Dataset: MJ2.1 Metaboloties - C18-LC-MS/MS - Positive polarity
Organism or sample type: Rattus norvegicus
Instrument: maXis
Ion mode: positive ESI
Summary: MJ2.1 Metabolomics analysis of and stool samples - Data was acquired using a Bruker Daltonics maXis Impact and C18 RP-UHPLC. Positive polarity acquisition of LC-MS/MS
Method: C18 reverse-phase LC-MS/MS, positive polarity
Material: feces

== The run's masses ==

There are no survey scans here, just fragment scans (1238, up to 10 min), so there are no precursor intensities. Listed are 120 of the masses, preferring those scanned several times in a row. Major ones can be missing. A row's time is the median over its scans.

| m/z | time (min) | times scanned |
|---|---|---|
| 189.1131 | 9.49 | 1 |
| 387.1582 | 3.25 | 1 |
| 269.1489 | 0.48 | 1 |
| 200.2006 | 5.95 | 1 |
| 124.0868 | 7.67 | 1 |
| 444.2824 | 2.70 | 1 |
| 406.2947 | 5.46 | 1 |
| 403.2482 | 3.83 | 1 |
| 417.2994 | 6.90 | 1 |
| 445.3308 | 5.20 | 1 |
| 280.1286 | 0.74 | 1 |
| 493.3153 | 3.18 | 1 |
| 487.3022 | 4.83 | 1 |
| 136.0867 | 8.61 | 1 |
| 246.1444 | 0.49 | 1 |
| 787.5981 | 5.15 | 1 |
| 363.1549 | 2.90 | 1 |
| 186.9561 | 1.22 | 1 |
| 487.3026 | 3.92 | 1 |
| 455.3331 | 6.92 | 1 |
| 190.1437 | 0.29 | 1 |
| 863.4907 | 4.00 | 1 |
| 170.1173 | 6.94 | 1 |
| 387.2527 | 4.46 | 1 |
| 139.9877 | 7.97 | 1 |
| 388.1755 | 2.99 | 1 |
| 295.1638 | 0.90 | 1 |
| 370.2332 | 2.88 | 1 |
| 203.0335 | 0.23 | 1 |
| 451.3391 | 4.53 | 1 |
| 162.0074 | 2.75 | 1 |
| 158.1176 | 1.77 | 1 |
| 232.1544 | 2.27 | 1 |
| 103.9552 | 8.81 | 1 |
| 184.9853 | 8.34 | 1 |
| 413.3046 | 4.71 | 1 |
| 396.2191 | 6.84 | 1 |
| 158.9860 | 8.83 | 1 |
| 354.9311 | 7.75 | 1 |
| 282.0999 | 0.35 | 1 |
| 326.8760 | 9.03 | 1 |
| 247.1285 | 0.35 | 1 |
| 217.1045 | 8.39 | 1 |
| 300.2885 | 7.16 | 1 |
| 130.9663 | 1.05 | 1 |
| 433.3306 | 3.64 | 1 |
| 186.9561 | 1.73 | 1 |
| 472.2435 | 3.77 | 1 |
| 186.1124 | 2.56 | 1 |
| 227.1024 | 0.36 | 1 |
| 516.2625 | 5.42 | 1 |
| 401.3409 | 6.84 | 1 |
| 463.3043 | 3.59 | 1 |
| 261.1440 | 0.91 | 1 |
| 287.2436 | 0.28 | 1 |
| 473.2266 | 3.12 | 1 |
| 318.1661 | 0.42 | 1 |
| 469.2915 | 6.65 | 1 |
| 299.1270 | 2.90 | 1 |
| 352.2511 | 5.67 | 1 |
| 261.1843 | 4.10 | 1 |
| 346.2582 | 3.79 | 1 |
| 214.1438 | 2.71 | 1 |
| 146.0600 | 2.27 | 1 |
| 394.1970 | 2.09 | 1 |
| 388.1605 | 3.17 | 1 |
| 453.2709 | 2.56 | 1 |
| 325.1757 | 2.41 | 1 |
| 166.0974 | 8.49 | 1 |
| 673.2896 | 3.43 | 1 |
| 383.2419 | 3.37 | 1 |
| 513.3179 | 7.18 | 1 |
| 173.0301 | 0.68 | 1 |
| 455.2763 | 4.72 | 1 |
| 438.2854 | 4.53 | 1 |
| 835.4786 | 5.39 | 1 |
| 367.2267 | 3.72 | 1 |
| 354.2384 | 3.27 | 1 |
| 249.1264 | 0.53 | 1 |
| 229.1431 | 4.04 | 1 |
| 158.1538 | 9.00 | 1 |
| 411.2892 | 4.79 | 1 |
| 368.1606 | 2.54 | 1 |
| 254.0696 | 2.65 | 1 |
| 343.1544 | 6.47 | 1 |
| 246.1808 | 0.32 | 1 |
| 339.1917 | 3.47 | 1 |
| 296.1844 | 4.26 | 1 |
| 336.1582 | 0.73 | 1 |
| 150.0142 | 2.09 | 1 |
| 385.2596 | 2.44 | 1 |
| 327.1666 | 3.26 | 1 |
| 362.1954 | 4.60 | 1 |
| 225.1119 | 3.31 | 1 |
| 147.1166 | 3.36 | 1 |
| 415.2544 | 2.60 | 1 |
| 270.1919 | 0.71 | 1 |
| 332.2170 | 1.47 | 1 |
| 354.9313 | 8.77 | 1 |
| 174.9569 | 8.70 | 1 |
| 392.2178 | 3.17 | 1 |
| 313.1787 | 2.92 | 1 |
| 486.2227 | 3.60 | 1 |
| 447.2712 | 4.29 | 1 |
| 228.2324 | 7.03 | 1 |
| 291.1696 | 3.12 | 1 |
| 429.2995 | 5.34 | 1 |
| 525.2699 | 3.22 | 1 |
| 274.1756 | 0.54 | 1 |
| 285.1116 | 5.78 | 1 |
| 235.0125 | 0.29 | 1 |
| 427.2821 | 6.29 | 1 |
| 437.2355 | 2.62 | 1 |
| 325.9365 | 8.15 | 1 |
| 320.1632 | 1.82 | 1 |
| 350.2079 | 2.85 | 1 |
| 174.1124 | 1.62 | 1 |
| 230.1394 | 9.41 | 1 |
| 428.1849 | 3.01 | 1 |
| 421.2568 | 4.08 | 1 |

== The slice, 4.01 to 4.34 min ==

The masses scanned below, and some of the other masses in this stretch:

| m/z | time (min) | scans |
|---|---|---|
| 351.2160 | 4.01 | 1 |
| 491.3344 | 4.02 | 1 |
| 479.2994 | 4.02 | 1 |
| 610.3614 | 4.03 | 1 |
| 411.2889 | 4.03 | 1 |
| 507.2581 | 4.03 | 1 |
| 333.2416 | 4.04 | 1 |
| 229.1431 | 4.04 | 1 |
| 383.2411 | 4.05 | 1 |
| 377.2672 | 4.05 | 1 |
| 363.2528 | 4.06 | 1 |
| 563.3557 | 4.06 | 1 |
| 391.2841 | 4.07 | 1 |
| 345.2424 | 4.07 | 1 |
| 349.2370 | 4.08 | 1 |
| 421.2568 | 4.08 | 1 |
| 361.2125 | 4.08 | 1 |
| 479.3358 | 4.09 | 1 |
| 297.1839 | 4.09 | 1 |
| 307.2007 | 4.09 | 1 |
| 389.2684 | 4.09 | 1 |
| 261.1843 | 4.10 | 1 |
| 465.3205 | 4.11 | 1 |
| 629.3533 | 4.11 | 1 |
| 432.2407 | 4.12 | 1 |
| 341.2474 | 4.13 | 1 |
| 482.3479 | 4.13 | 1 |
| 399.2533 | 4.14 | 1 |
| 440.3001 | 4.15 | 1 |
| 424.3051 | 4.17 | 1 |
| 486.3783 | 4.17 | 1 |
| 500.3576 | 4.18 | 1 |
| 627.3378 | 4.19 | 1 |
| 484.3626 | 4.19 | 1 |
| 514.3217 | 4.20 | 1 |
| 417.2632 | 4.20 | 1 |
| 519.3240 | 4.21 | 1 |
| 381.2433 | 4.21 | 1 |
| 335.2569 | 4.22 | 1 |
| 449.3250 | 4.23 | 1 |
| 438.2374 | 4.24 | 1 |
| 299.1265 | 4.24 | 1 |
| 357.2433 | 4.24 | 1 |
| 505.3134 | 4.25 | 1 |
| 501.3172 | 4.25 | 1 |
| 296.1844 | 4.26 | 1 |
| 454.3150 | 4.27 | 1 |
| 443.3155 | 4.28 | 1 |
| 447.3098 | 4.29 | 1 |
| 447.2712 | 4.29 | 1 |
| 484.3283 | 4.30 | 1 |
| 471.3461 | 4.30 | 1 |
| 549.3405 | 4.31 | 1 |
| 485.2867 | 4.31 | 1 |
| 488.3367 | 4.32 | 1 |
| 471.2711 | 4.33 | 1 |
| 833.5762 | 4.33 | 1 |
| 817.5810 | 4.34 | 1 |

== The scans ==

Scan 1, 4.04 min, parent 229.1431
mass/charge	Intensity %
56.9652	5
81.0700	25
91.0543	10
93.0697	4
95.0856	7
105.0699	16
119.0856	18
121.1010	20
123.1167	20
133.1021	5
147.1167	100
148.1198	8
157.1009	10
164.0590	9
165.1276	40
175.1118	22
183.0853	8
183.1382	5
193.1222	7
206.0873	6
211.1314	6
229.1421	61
Level 3: C12H20O4 | [M+H]+ | FA 12:2;O2 or isomer.
Peak formulas, by exact mass: 81.0700 = C6H9+ (C6H12O4 lost) | 91.0543 = C7H7+ | 93.0697 = C7H9+ (C5H12O4 lost) | 95.0856 = C7H11+ (C5H10O4 lost) | 105.0699 = C8H9+ | 119.0856 = C9H11+ | 121.1010 = C9H13+ (C3H8O4 lost) | 123.1167 = C9H15+ (C3H6O4 lost) | 147.1167 = C11H15+ | 157.1009 = C12H13+ | 165.1276 = C11H17O+ (CH2O2 + H2O lost) | 175.1118 = C12H15O+ (3 H2O lost) | 183.1382 = C11H19O2+ (CH2O2 lost) | 193.1222 = C12H17O2+ (2 H2O lost) | 229.1421 = C12H21O4+ (precursor)

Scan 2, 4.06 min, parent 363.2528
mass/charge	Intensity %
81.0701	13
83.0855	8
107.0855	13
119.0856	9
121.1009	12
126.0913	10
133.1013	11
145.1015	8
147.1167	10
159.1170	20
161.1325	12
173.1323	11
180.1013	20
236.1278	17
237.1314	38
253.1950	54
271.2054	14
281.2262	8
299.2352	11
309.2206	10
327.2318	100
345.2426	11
Composition C22H35O4+; not identified further.
Chance of each structure for C22H34O4 [M+H]+: CC1C(=O)OC2CC3C4CCC5CC(O)C(O)CC5(C)C4CCC3(C)C21: 8% | CC1C(=O)OC2CC3C4CC(O)C5CC(O)CCC5(C)C4CCC3(C)C21: 6% | CC(C(=O)O)C1CCC2C3CCC4CC(O)CCC4(C)C3C(=O)CC12C: 4% | CC1C(=O)OC2CC3C4CCC5CC(O)CCC5(C)C4CC(O)C3(C)C21: 4% | not listed: 78%
Peak formulas, by exact mass: 81.0701 = C6H9+ | 83.0855 = C6H11+ | 107.0855 = C8H11+ | 119.0856 = C9H11+ | 121.1009 = C9H13+ | 133.1013 = C10H13+ | 145.1015 = C11H13+ | 147.1167 = C11H15+ | 159.1170 = C12H15+ | 161.1325 = C12H17+ | 173.1323 = C13H17+ (C9H18O4 lost) | 253.1950 = C19H25+ | 271.2054 = C19H27O+ (C3H8O3 lost) | 281.2262 = C21H29+ | 309.2206 = C22H29O+ (3 H2O lost) | 327.2318 = C22H31O2+ (2 H2O lost) | 345.2426 = C22H33O3+ (H2O lost)

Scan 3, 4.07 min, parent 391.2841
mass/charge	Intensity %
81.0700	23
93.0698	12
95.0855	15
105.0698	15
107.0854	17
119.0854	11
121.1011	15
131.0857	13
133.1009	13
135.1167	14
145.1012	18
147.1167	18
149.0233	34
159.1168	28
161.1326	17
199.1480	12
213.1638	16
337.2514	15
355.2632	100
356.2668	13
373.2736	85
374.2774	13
Composition C24H39O4+; not identified further. Class: Steroids and steroid derivatives.
Peak formulas, by exact mass: 81.0700 = C6H9+ | 93.0698 = C7H9+ | 95.0855 = C7H11+ | 105.0698 = C8H9+ | 107.0854 = C8H11+ | 119.0854 = C9H11+ | 121.1011 = C9H13+ | 131.0857 = C10H11+ | 133.1009 = C10H13+ | 135.1167 = C10H15+ | 145.1012 = C11H13+ | 147.1167 = C11H15+ | 149.0233 = C8H5O3+ | 159.1168 = C12H15+ | 161.1326 = C12H17+ | 199.1480 = C15H19+ (C9H20O4 lost) | 213.1638 = C16H21+ (C8H18O4 lost) | 337.2514 = C24H33O+ (3 H2O lost) | 355.2632 = C24H35O2+ (2 H2O lost) | 373.2736 = C24H37O3+ (H2O lost)

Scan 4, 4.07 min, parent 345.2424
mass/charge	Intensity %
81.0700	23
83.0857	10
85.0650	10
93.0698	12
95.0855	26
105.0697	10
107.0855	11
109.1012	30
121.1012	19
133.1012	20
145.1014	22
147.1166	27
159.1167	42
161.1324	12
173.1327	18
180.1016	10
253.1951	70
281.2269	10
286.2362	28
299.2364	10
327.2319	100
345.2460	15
Composition C22H33O3+; not identified further.
Chance of each structure: Dinorhyocholic acid, CC(C(=O)O)C1CCC2C3C(O)C(O)C4CC(O)CCC4(C)C3CCC12C as [M+H-2H2O]+: 17% | CC1C(=O)OC2CC3C4CCC5CC6OC6CC5(C)C4CCC3(C)C21 as [M+H]+: 9% | CC1C(=O)OC2CC3C4CCC5CC(O)C(O)CC5(C)C4CCC3(C)C21 as [M+H-H2O]+: 7% | CC(C(=O)O)C1CCC2C3CC(=O)C45CC4CCC5(C)C3CCC12C as [M+H]+: 4% | CC1C(=O)OC2CC3C4CCC5CC(=O)CCC5(C)C4CCC3(C)C21 as [M+H]+: 4% | not listed: 59%
Peak formulas, by exact mass: 81.0700 = C6H9+ | 83.0857 = C6H11+ | 85.0650 = C5H9O+ | 93.0698 = C7H9+ | 95.0855 = C7H11+ | 105.0697 = C8H9+ | 107.0855 = C8H11+ | 109.1012 = C8H13+ | 121.1012 = C9H13+ | 133.1012 = C10H13+ | 145.1014 = C11H13+ | 147.1166 = C11H15+ (C11H18O3 lost) | 159.1167 = C12H15+ (C10H18O3 lost) | 161.1324 = C12H17+ (C10H16O3 lost) | 173.1327 = C13H17+ (C9H16O3 lost) | 253.1951 = C19H25+ (C3H8O3 lost) | 281.2269 = C21H29+ (CH2O2 + H2O lost) | 299.2364 = C21H31O+ (CH2O2 lost) | 327.2319 = C22H31O2+ (H2O lost) | 345.2460 = C22H33O3+ (precursor)

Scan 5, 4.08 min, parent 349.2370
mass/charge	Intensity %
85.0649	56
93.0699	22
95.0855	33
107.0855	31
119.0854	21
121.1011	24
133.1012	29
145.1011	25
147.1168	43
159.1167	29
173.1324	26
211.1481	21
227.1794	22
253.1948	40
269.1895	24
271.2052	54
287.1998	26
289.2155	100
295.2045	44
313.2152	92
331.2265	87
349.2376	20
Ion C21H33O4+, likely [M+H]+ of C21H32O4; structure open.
Chance of each structure for C21H32O4 [M+H]+: CC(=O)C1(O)CCC2C3CCC4CC(O)CCC4(C)C3C(=O)CC21C: 35% | CC(=O)C1CCC2C3CCC4CC(O)C(O)CC4(C)C3C(=O)CC12C: 9% | Alfadolone, CC12CC(=O)C3C(CCC4CC(O)CCC43C)C1CCC2C(=O)CO: 8% | CC(=O)C1CCC2C3CCC4CC(=O)C(O)(O)CC4(C)C3CCC12C: 4% | CC(=O)C1CCC2C3CCC4CC5(O)CCC4(C)C3(O5)C(O)CC12C: 3% | not listed: 41%
Peak formulas, by exact mass: 85.0649 = C5H9O+ | 93.0699 = C7H9+ | 95.0855 = C7H11+ | 107.0855 = C8H11+ | 119.0854 = C9H11+ | 121.1011 = C9H13+ | 133.1012 = C10H13+ | 145.1011 = C11H13+ | 147.1168 = C11H15+ | 159.1167 = C12H15+ (C9H18O4 lost) | 173.1324 = C13H17+ (C8H16O4 lost) | 227.1794 = C17H23+ (C4H10O4 lost) | 253.1948 = C19H25+ | 269.1895 = C19H25O+ | 271.2052 = C19H27O+ (C2H6O3 lost) | 287.1998 = C19H27O2+ (C2H6O2 lost) | 289.2155 = C19H29O2+ (C2H4O2 lost) | 295.2045 = C21H27O+ (3 H2O lost) | 313.2152 = C21H29O2+ (2 H2O lost) | 331.2265 = C21H31O3+ (H2O lost) | 349.2376 = C21H33O4+ (precursor)

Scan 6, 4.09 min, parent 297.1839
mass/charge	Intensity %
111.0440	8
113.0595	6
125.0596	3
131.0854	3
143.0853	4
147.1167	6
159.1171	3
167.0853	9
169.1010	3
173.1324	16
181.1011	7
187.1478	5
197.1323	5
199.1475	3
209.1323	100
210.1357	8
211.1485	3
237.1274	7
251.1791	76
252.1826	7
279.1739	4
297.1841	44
Ion C20H25O2+, likely [M+H]+ of C20H24O2; structure open.
Chance of each structure for C20H24O2 [M+H]+: CC(C)c1ccc2c(c1)CCC1C3=C(CCC21C)C(=O)OC3: 44% | not listed: 56%
Peak formulas, by exact mass: 111.0440 = C6H7O2+ (C14H18 lost) | 113.0595 = C6H9O2+ (C14H16 lost) | 143.0853 = C11H11+ (C9H14O2 lost) | 147.1167 = C11H15+ (C9H10O2 lost) | 167.0853 = C13H11+ (C7H14O2 lost) | 173.1324 = C13H17+ (C7H8O2 lost) | 181.1011 = C14H13+ (C6H12O2 lost) | 187.1478 = C14H19+ (C6H6O2 lost) | 197.1323 = C15H17+ (C5H8O2 lost) | 209.1323 = C16H17+ (C4H8O2 lost) | 237.1274 = C17H17O+ (C3H8O lost) | 251.1791 = C19H23+ (CH2O2 lost) | 297.1841 = C20H25O2+ (precursor)

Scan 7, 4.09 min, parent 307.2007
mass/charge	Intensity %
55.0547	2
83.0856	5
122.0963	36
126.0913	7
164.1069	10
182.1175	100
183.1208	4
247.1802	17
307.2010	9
Tentative composition C17H27N2O3+.
Peak formulas, by exact mass: 83.0856 = C6H11+ | 122.0963 = C8H12N+ (C9H15NO3 lost) | 126.0913 = C7H12NO+ (C10H15NO2 lost) | 164.1069 = C10H14NO+ (C7H13NO2 lost) | 182.1175 = C10H16NO2+ (C7H11NO lost) | 247.1802 = C15H23N2O+ (C2H4O2 lost) | 307.2010 = C17H27N2O3+ (precursor)

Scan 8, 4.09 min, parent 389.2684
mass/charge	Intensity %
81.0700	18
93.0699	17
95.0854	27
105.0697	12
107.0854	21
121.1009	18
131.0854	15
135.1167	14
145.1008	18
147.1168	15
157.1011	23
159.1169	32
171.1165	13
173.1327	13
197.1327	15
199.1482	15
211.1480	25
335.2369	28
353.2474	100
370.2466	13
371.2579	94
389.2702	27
Composition C24H37O4+; not identified further. Class: Steroids and steroid derivatives.
Peak formulas, by exact mass: 81.0700 = C6H9+ | 93.0699 = C7H9+ | 95.0854 = C7H11+ | 105.0697 = C8H9+ | 107.0854 = C8H11+ | 121.1009 = C9H13+ | 131.0854 = C10H11+ | 135.1167 = C10H15+ | 145.1008 = C11H13+ | 147.1168 = C11H15+ | 157.1011 = C12H13+ | 159.1169 = C12H15+ | 171.1165 = C13H15+ | 173.1327 = C13H17+ | 197.1327 = C15H17+ (C9H20O4 lost) | 199.1482 = C15H19+ (C9H18O4 lost) | 211.1480 = C16H19+ (C8H18O4 lost) | 335.2369 = C24H31O+ (3 H2O lost) | 353.2474 = C24H33O2+ (2 H2O lost) | 371.2579 = C24H35O3+ (H2O lost) | 389.2702 = C24H37O4+ (precursor)

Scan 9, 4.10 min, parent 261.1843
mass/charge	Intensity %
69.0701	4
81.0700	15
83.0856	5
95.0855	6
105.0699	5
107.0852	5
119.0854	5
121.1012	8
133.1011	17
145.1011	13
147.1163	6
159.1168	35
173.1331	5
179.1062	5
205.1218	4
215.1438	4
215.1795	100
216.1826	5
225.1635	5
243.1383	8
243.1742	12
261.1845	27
Ion C17H25O2+, likely [M+H]+ of C17H24O2; structure open.
Peak formulas, by exact mass: 69.0701 = C5H9+ (C12H16O2 lost) | 81.0700 = C6H9+ (C11H16O2 lost) | 83.0856 = C6H11+ (C11H14O2 lost) | 95.0855 = C7H11+ (C10H14O2 lost) | 105.0699 = C8H9+ (C9H16O2 lost) | 107.0852 = C8H11+ (C9H14O2 lost) | 119.0854 = C9H11+ (C8H14O2 lost) | 121.1012 = C9H13+ (C8H12O2 lost) | 133.1011 = C10H13+ (C7H12O2 lost) | 145.1011 = C11H13+ (C6H12O2 lost) | 147.1163 = C11H15+ (C6H10O2 lost) | 159.1168 = C12H15+ (C5H10O2 lost) | 173.1331 = C13H17+ (C4H8O2 lost) | 179.1062 = C11H15O2+ (C6H10 lost) | 205.1218 = C13H17O2+ (C4H8 lost) | 215.1438 = C15H19O+ (C2H6O lost) | 215.1795 = C16H23+ (CH2O2 lost) | 225.1635 = C17H21+ (2 H2O lost) | 243.1742 = C17H23O+ (H2O lost) | 261.1845 = C17H25O2+ (precursor)

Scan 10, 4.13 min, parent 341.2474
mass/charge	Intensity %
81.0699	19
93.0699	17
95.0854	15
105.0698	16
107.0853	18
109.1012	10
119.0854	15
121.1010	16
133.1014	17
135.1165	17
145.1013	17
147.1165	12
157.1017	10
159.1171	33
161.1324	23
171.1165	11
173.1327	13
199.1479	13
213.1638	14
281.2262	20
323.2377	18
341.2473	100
Composition C23H33O2+; not identified further.
Peak formulas, by exact mass: 81.0699 = C6H9+ | 93.0699 = C7H9+ | 95.0854 = C7H11+ | 105.0698 = C8H9+ | 107.0853 = C8H11+ | 109.1012 = C8H13+ | 119.0854 = C9H11+ | 121.1010 = C9H13+ | 133.1014 = C10H13+ | 135.1165 = C10H15+ | 145.1013 = C11H13+ (C12H20O2 lost) | 147.1165 = C11H15+ (C12H18O2 lost) | 157.1017 = C12H13+ (C11H20O2 lost) | 159.1171 = C12H15+ (C11H18O2 lost) | 161.1324 = C12H17+ (C11H16O2 lost) | 171.1165 = C13H15+ (C10H18O2 lost) | 173.1327 = C13H17+ (C10H16O2 lost) | 199.1479 = C15H19+ (C8H14O2 lost) | 213.1638 = C16H21+ (C7H12O2 lost) | 281.2262 = C21H29+ (C2H4O2 lost) | 323.2377 = C23H31O+ (H2O lost) | 341.2473 = C23H33O2+ (precursor)

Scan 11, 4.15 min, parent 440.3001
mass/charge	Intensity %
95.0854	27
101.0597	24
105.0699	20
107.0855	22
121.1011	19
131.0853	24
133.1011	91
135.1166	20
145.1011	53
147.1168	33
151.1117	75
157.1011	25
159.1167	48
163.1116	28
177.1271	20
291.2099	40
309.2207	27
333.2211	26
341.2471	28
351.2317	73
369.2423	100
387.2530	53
Ion C24H42NO6+, likely [M+NH4]+ of C24H38O6; structure open.
Peak formulas, by exact mass: 95.0854 = C7H11+ | 101.0597 = C5H9O2+ | 105.0699 = C8H9+ | 107.0855 = C8H11+ | 121.1011 = C9H13+ | 131.0853 = C10H11+ | 133.1011 = C10H13+ | 135.1166 = C10H15+ | 145.1011 = C11H13+ | 147.1168 = C11H15+ | 151.1117 = C10H15O+ | 157.1011 = C12H13+ | 159.1167 = C12H15+ | 163.1116 = C11H15O+ | 177.1271 = C12H17O+ | 291.2099 = C22H27+ | 309.2207 = C22H29O+ | 341.2471 = C23H33O2+ | 351.2317 = C24H31O2+ | 369.2423 = C24H33O3+ | 387.2530 = C24H35O4+ (2 H2O + NH3 lost)

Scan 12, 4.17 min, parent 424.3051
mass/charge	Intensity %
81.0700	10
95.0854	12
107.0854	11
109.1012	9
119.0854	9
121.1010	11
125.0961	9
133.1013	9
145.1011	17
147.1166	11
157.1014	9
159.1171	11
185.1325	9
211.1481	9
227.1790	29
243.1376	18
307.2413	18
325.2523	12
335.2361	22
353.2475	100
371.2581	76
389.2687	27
[M+NH4]+ of C24H38O5; probably CC(CCC(=O)O)C1CCC2C3C(=O)C(O)C4CC(O)CCC4(C)C3CCC12C or a near isomer.
Chance of each structure for C24H38O5 [M+NH4]+: CC(CCC(=O)O)C1CCC2C3C(=O)C(O)C4CC(O)CCC4(C)C3CCC12C: 14% | not listed: 86%
Peak formulas, by exact mass: 81.0700 = C6H9+ | 95.0854 = C7H11+ | 107.0854 = C8H11+ | 109.1012 = C8H13+ | 119.0854 = C9H11+ | 121.1010 = C9H13+ | 125.0961 = C8H13O+ | 133.1013 = C10H13+ | 145.1011 = C11H13+ | 147.1166 = C11H15+ | 157.1014 = C12H13+ | 159.1171 = C12H15+ | 185.1325 = C14H17+ | 211.1481 = C16H19+ | 227.1790 = C17H23+ | 307.2413 = C23H31+ | 325.2523 = C23H33O+ | 335.2361 = C24H31O+ | 353.2475 = C24H33O2+ | 371.2581 = C24H35O3+ (2 H2O + NH3 lost) | 389.2687 = C24H37O4+ (H2O + NH3 lost)

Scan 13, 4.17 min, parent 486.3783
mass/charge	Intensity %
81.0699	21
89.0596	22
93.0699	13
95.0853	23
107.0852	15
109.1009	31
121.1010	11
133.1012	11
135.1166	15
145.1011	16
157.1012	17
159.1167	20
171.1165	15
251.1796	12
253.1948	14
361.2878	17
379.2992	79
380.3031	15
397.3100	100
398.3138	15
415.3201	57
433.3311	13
Ion C27H52NO6+, likely [M+NH4]+ of C27H48O6; structure open. Class: Steroids and steroid derivatives.
Peak formulas, by exact mass: 81.0699 = C6H9+ | 93.0699 = C7H9+ | 95.0853 = C7H11+ | 107.0852 = C8H11+ | 109.1009 = C8H13+ | 121.1010 = C9H13+ | 133.1012 = C10H13+ | 135.1166 = C10H15+ | 145.1011 = C11H13+ | 157.1012 = C12H13+ | 159.1167 = C12H15+ | 171.1165 = C13H15+ | 251.1796 = C19H23+ | 253.1948 = C19H25+ | 397.3100 = C27H41O2+ | 415.3201 = C27H43O3+ | 433.3311 = C27H45O4+ (2 H2O + NH3 lost)

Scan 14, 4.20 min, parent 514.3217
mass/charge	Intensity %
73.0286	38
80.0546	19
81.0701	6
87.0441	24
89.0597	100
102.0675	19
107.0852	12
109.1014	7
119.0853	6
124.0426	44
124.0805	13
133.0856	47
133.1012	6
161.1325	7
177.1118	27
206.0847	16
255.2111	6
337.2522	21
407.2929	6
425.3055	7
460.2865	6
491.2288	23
Ion C27H48NO6S+, likely [M+H]+ of C27H47NO6S; structure open. This scan alone may not settle the call.
Chance of each structure for C27H47NO6S [M+H]+: CC(CCC(=O)NCCS(C)(=O)=O)C1CCC2C3C(O)CC4CC(O)CCC4(C)C3CC(O)C12C: 18% | CC(CCC(=O)NCCS(C)(=O)=O)C1CCC2C3C(O)C(O)C4CC(O)CCC4(C)C3CCC12C (in silico): 4% | not listed: 78%
Peak formulas, by exact mass: 73.0286 = C3H5O2+ | 81.0701 = C6H9+ | 87.0441 = C4H7O2+ | 107.0852 = C8H11+ | 109.1014 = C8H13+ | 119.0853 = C9H11+ | 124.0426 = C3H10NO2S+ | 133.1012 = C10H13+ | 161.1325 = C12H17+ | 206.0847 = C8H16NO3S+ | 255.2111 = C19H27+ | 337.2522 = C24H33O+ | 460.2865 = C27H42NO3S+ (3 H2O lost)

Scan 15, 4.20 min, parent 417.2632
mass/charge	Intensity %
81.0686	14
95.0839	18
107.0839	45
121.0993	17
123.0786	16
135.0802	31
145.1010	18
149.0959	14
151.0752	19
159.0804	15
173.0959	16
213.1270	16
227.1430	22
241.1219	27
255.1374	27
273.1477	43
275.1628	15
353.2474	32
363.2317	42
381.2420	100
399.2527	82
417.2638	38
Composition C25H37O5+; not identified further.
Peak formulas, by exact mass: 135.0802 = C9H11O+ | 145.1010 = C11H13+ | 149.0959 = C10H13O+ | 151.0752 = C9H11O2+ | 159.0804 = C11H11O+ | 173.0959 = C12H13O+ | 213.1270 = C15H17O+ | 227.1430 = C16H19O+ (C9H18O4 lost) | 241.1219 = C16H17O2+ (C9H20O3 lost) | 255.1374 = C17H19O2+ (C8H18O3 lost) | 273.1477 = C17H21O3+ (C8H16O2 lost) | 353.2474 = C24H33O2+ (CH2O2 + H2O lost) | 363.2317 = C25H31O2+ (3 H2O lost) | 381.2420 = C25H33O3+ (2 H2O lost) | 399.2527 = C25H35O4+ (H2O lost) | 417.2638 = C25H37O5+ (precursor)

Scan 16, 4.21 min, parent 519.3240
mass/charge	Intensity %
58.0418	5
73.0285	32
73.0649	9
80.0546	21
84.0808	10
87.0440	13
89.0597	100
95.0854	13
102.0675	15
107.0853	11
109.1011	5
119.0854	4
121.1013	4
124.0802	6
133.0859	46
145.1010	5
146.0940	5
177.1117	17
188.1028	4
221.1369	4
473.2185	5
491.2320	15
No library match. Formula: undetermined. Fragments with one fitting formula: 145.1010 C11H13+, 133.0859 C6H13O3+, 109.1011 C8H13+, 107.0853 C8H11+, 95.0854 C7H11+, 89.0597 C4H9O2+, 87.0440 C4H7O2+, 84.0808 C5H10N+, 73.0649 C4H9O+, 73.0285 C3H5O2+.

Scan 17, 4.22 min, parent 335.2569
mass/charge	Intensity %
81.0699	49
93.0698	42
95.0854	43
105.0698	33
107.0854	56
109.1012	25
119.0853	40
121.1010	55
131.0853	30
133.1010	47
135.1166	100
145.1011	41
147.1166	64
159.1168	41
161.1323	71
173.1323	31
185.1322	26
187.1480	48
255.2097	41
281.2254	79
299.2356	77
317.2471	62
C21H34O3, [M+H]+: 11-Keto-pregnanediol or an isomer (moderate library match). CC(O)C1CCC2C3CCC4CC(O)CCC4(C)C3C(=O)CC12C.
Peak formulas, by exact mass: 95.0854 = C7H11+ | 105.0698 = C8H9+ | 107.0854 = C8H11+ | 109.1012 = C8H13+ | 119.0853 = C9H11+ | 121.1010 = C9H13+ | 131.0853 = C10H11+ | 133.1010 = C10H13+ | 135.1166 = C10H15+ | 145.1011 = C11H13+ (C10H22O3 lost) | 147.1166 = C11H15+ (C10H20O3 lost) | 159.1168 = C12H15+ (C9H20O3 lost) | 161.1323 = C12H17+ (C9H18O3 lost) | 173.1323 = C13H17+ (C8H18O3 lost) | 187.1480 = C14H19+ (C7H16O3 lost) | 255.2097 = C19H27+ | 281.2254 = C21H29+ (3 H2O lost) | 299.2356 = C21H31O+ (2 H2O lost) | 317.2471 = C21H33O2+ (H2O lost)

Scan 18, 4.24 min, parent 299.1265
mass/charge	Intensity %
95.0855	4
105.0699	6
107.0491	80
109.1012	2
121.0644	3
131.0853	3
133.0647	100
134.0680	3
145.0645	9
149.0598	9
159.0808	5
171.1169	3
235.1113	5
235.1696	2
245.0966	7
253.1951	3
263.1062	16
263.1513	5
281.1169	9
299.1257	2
Enterolactone, C18H18O4, [M+H]+, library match (level 2). SMILES O=C1OCC(Cc2cccc(O)c2)C1Cc1cccc(O)c1.
Peak formulas, by exact mass: 105.0699 = C8H9+ (C10H10O4 lost) | 107.0491 = C7H7O+ (piece *Cc1cccc(O)c1) | 121.0644 = C8H9O+ (C10H10O3 lost) | 133.0647 = C9H9O+ (C9H10O3 lost) | 145.0645 = C10H9O+ (C8H10O3 lost) | 149.0598 = C9H9O2+ (C9H10O2 lost) | 159.0808 = C11H11O+ (C7H8O3 lost) | 235.1113 = C17H15O+ (CH2O2 + H2O lost) | 245.0966 = C18H13O+ (3 H2O lost) | 263.1062 = C18H15O2+ (2 H2O lost) | 281.1169 = C18H17O3+ (H2O lost) | 299.1257 = C18H19O4+ (precursor)

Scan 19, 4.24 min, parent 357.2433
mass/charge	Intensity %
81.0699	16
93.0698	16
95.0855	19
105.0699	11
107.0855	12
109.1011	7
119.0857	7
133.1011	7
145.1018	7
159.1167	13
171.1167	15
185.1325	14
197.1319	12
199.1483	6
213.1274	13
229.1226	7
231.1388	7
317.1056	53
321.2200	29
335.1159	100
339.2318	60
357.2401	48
Tentative composition C23H33O3+. The call may need more than this one scan.
Peak formulas, by exact mass: 81.0699 = C6H9+ | 93.0698 = C7H9+ | 95.0855 = C7H11+ | 105.0699 = C8H9+ | 107.0855 = C8H11+ | 109.1011 = C8H13+ | 119.0857 = C9H11+ | 133.1011 = C10H13+ | 145.1018 = C11H13+ | 159.1167 = C12H15+ (C11H18O3 lost) | 171.1167 = C13H15+ (C10H18O3 lost) | 185.1325 = C14H17+ (C9H16O3 lost) | 197.1319 = C15H17+ (C8H16O3 lost) | 199.1483 = C15H19+ (C8H14O3 lost) | 213.1274 = C15H17O+ (C8H16O2 lost) | 229.1226 = C15H17O2+ (C8H16O lost) | 231.1388 = C15H19O2+ (C8H14O lost) | 321.2200 = C23H29O+ (2 H2O lost) | 339.2318 = C23H31O2+ (H2O lost) | 357.2401 = C23H33O3+ (precursor)

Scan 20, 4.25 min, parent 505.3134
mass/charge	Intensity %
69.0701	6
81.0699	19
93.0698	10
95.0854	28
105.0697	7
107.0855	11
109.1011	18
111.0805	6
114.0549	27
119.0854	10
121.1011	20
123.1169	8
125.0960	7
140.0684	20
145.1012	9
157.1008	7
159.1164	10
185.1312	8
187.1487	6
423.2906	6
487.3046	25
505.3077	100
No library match. Formula: undetermined. Precursor loses H2O to 487.3046. Fragments with one fitting formula: 159.1164 C12H15+, 157.1008 C12H13+, 145.1012 C11H13+, 125.0960 C8H13O+, 123.1169 C9H15+, 121.1011 C9H13+, 119.0854 C9H11+, 114.0549 C5H8NO2+, 111.0805 C7H11O+, 109.1011 C8H13+, 107.0855 C8H11+, 105.0697 C8H9+, 95.0854 C7H11+, 93.0698 C7H9+, 81.0699 C6H9+, 69.0701 C5H9+.

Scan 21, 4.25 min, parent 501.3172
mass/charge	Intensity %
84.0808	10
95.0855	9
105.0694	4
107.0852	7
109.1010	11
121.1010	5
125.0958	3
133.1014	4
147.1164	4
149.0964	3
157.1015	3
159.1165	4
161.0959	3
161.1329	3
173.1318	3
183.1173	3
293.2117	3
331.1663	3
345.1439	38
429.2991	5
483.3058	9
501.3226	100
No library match. Formula: undetermined. Precursor loses H2O to 483.3058. Fragments with one fitting formula: 173.1318 C13H17+, 161.1329 C12H17+, 159.1165 C12H15+, 157.1015 C12H13+, 149.0964 C10H13O+, 147.1164 C11H15+, 133.1014 C10H13+, 125.0958 C8H13O+, 121.1010 C9H13+, 109.1010 C8H13+, 107.0852 C8H11+, 105.0694 C8H9+, 95.0855 C7H11+, 84.0808 C5H10N+.

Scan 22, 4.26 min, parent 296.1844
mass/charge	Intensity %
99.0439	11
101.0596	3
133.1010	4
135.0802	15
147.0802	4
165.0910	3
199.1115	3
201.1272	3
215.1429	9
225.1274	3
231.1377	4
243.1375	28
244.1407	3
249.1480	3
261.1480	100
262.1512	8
Tentative composition C16H26NO4+.
Peak formulas, by exact mass: 99.0439 = C5H7O2+ (C11H19NO2 lost) | 133.1010 = C10H13+ (C6H13NO4 lost) | 135.0802 = C9H11O+ (C7H15NO3 lost) | 215.1429 = C15H19O+ | 243.1375 = C16H19O2+ (2 H2O + NH3 lost) | 261.1480 = C16H21O3+ (H2O + NH3 lost)

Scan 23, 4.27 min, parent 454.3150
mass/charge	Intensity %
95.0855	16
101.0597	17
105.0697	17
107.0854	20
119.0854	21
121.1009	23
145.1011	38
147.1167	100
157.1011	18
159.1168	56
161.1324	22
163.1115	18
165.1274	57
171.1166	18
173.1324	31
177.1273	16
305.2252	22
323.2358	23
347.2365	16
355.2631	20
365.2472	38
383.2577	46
Ion C25H44NO6+, likely [M+NH4]+ of C25H40O6; structure open.
Peak formulas, by exact mass: 95.0855 = C7H11+ | 101.0597 = C5H9O2+ | 105.0697 = C8H9+ | 107.0854 = C8H11+ | 119.0854 = C9H11+ | 121.1009 = C9H13+ | 145.1011 = C11H13+ | 147.1167 = C11H15+ | 157.1011 = C12H13+ | 159.1168 = C12H15+ | 161.1324 = C12H17+ | 163.1115 = C11H15O+ | 165.1274 = C11H17O+ | 171.1166 = C13H15+ | 173.1324 = C13H17+ | 177.1273 = C12H17O+ | 305.2252 = C23H29+ | 323.2358 = C23H31O+ | 355.2631 = C24H35O2+ | 365.2472 = C25H33O2+ | 383.2577 = C25H35O3+

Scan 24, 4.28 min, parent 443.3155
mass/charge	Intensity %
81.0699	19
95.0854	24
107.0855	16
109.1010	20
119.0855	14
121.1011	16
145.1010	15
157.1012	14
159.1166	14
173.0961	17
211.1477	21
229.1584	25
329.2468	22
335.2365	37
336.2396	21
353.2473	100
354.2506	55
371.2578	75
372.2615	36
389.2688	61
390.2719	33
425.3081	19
Composition C28H43O4+; not identified further. This scan alone may not settle the call.
Peak formulas, by exact mass: 81.0699 = C6H9+ | 95.0854 = C7H11+ | 107.0855 = C8H11+ | 109.1010 = C8H13+ | 119.0855 = C9H11+ | 121.1011 = C9H13+ | 145.1010 = C11H13+ | 157.1012 = C12H13+ | 159.1166 = C12H15+ | 173.0961 = C12H13O+ | 211.1477 = C16H19+ | 229.1584 = C16H21O+ | 329.2468 = C22H33O2+ (C6H10O2 lost) | 353.2473 = C24H33O2+ (C4H10O2 lost) | 371.2578 = C24H35O3+ (C4H8O lost) | 389.2688 = C24H37O4+ (C4H6 lost)

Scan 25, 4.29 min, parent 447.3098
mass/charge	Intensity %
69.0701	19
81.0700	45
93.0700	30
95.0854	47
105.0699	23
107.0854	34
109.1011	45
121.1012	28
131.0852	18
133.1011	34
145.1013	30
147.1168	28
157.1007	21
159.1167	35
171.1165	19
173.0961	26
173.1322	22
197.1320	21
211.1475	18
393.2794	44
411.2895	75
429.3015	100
Composition C27H43O5+; not identified further.
Peak formulas, by exact mass: 69.0701 = C5H9+ | 81.0700 = C6H9+ | 93.0700 = C7H9+ | 95.0854 = C7H11+ | 105.0699 = C8H9+ | 107.0854 = C8H11+ | 109.1011 = C8H13+ | 121.1012 = C9H13+ | 131.0852 = C10H11+ | 133.1011 = C10H13+ | 145.1013 = C11H13+ | 147.1168 = C11H15+ | 157.1007 = C12H13+ | 159.1167 = C12H15+ | 171.1165 = C13H15+ | 173.0961 = C12H13O+ | 173.1322 = C13H17+ | 197.1320 = C15H17+ | 211.1475 = C16H19+ | 393.2794 = C27H37O2+ (3 H2O lost) | 411.2895 = C27H39O3+ (2 H2O lost) | 429.3015 = C27H41O4+ (H2O lost)

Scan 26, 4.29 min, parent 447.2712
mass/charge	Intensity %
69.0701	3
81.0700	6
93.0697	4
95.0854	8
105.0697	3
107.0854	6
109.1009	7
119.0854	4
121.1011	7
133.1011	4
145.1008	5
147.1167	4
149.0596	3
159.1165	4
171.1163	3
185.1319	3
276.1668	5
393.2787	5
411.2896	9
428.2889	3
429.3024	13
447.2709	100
Ion C24H40NaO6+, likely [M+Na]+ of C24H40O6; structure open. Class: Steroids and steroid derivatives.
Peak formulas, by exact mass: 69.0701 = C5H9+ | 81.0700 = C6H9+ | 93.0697 = C7H9+ | 95.0854 = C7H11+ | 105.0697 = C8H9+ | 107.0854 = C8H11+ | 109.1009 = C8H13+ | 119.0854 = C9H11+ | 121.1011 = C9H13+ | 133.1011 = C10H13+ | 145.1008 = C11H13+ | 147.1167 = C11H15+ | 149.0596 = C9H9O2+ | 159.1165 = C12H15+ | 171.1163 = C13H15+ | 185.1319 = C14H17+ | 447.2709 = C24H40NaO6+ (precursor)

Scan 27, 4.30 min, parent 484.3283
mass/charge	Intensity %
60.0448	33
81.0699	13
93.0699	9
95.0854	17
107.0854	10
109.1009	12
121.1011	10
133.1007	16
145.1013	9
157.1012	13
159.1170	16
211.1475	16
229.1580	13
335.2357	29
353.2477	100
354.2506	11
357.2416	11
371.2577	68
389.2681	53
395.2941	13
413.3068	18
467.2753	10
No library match. Formula: undetermined. Fragments with one fitting formula: 159.1170 C12H15+, 157.1012 C12H13+, 145.1013 C11H13+, 133.1007 C10H13+, 121.1011 C9H13+, 109.1009 C8H13+, 107.0854 C8H11+, 95.0854 C7H11+, 93.0699 C7H9+, 81.0699 C6H9+, 60.0448 C2H6NO+.

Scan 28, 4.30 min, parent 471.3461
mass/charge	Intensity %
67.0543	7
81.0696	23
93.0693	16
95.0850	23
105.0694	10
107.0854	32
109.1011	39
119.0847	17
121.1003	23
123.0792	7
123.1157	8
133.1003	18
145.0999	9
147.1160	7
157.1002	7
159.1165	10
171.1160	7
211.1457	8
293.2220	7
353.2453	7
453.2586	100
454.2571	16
Composition C30H47O4+; not identified further.
Peak formulas, by exact mass: 67.0543 = C5H7+ | 81.0696 = C6H9+ | 93.0693 = C7H9+ | 95.0850 = C7H11+ | 105.0694 = C8H9+ | 107.0854 = C8H11+ | 109.1011 = C8H13+ | 119.0847 = C9H11+ | 121.1003 = C9H13+ | 133.1003 = C10H13+ | 147.1160 = C11H15+ | 157.1002 = C12H13+ | 159.1165 = C12H15+ | 171.1160 = C13H15+

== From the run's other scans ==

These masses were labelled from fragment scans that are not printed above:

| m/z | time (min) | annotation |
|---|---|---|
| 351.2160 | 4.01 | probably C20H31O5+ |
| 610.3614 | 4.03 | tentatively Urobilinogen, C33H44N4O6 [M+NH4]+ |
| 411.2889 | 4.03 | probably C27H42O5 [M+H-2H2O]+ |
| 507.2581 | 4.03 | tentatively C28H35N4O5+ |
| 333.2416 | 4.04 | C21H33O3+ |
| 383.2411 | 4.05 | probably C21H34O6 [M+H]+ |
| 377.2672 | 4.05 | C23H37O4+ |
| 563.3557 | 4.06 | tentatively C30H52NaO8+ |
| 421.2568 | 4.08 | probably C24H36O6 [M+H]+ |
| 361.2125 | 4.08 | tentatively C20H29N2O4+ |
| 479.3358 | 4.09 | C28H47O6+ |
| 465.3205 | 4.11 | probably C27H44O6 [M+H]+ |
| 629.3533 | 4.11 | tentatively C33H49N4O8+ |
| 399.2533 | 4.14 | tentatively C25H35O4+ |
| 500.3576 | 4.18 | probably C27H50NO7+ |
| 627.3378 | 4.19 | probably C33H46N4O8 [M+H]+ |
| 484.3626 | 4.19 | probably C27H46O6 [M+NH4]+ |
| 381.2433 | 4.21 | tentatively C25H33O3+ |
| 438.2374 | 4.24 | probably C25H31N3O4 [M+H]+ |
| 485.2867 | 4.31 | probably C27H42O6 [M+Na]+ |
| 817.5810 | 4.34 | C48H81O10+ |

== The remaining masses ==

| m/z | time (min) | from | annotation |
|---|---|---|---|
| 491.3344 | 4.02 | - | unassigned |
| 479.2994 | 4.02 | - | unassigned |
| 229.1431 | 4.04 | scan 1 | tentatively FA 12:2;O2 or an isomer, C12H20O4 [M+H]+ |
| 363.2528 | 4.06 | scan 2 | C22H35O4+ |
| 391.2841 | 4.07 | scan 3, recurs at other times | C24H39O4+ (perhaps background, or a peak's tail) |
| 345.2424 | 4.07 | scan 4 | C22H33O3+ |
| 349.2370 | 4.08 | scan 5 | probably C21H32O4 [M+H]+ |
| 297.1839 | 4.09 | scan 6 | probably C20H24O2 [M+H]+ |
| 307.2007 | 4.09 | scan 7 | tentatively C17H27N2O3+ |
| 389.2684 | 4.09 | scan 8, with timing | probably [M+H-H2O]+ of the molecule that gives 424.3051 (C24H38O5) |
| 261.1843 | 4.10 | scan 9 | probably C17H24O2 [M+H]+ |
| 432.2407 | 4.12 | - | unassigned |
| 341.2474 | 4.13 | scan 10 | C23H33O2+ |
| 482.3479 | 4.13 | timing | probably [M+NH4]+ of the molecule that gives 465.3205 (C27H44O6) |
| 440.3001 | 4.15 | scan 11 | probably C24H38O6 [M+NH4]+ |
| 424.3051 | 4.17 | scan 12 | likely CC(CCC(=O)O)C1CCC2C3C(=O)C(O)C4CC(O)CCC4(C)C3CCC12C or an isomer, C24H38O5 [M+NH4]+ |
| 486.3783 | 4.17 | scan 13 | probably C27H48O6 [M+NH4]+ |
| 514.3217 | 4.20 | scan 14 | probably C27H47NO6S [M+H]+ |
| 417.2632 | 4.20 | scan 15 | C25H37O5+ |
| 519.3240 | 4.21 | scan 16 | unassigned |
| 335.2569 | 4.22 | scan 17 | tentatively 11-Keto-pregnanediol or an isomer, C21H34O3 [M+H]+ |
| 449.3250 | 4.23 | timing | probably [M+H-H2O]+ of the molecule that gives 484.3626 (C27H46O6) |
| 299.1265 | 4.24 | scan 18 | putatively Enterolactone, C18H18O4 [M+H]+ |
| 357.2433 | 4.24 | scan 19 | tentatively C23H33O3+ |
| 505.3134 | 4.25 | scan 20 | unassigned |
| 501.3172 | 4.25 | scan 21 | unassigned |
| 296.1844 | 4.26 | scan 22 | tentatively C16H26NO4+ |
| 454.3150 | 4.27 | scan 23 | probably C25H40O6 [M+NH4]+ |
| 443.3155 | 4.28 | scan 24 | probably C28H43O4+ |
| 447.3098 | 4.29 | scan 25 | C27H43O5+ |
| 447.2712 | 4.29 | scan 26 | probably C24H40O6 [M+Na]+ |
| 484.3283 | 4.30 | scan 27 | unassigned |
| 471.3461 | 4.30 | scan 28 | C30H47O4+ |
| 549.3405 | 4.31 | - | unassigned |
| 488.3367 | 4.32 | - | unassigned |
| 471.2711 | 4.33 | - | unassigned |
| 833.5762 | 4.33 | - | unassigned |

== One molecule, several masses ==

- At 4.11 min, 2 masses probably come from one molecule, C27H44O6: 465.3205 [M+H]+ and 482.3479 [M+NH4]+.
- At 4.17 min, 2 masses probably come from one molecule, likely CC(CCC(=O)O)C1CCC2C3C(=O)C(O)C4CC(O)CCC4(C)C3CCC12C or an isomer (C24H38O5): 424.3051 [M+NH4]+ and 389.2684 [M+H-H2O]+.
- At 4.19 min, 2 masses probably come from one molecule, C27H46O6: 484.3626 [M+NH4]+ and 449.3250 [M+H-H2O]+.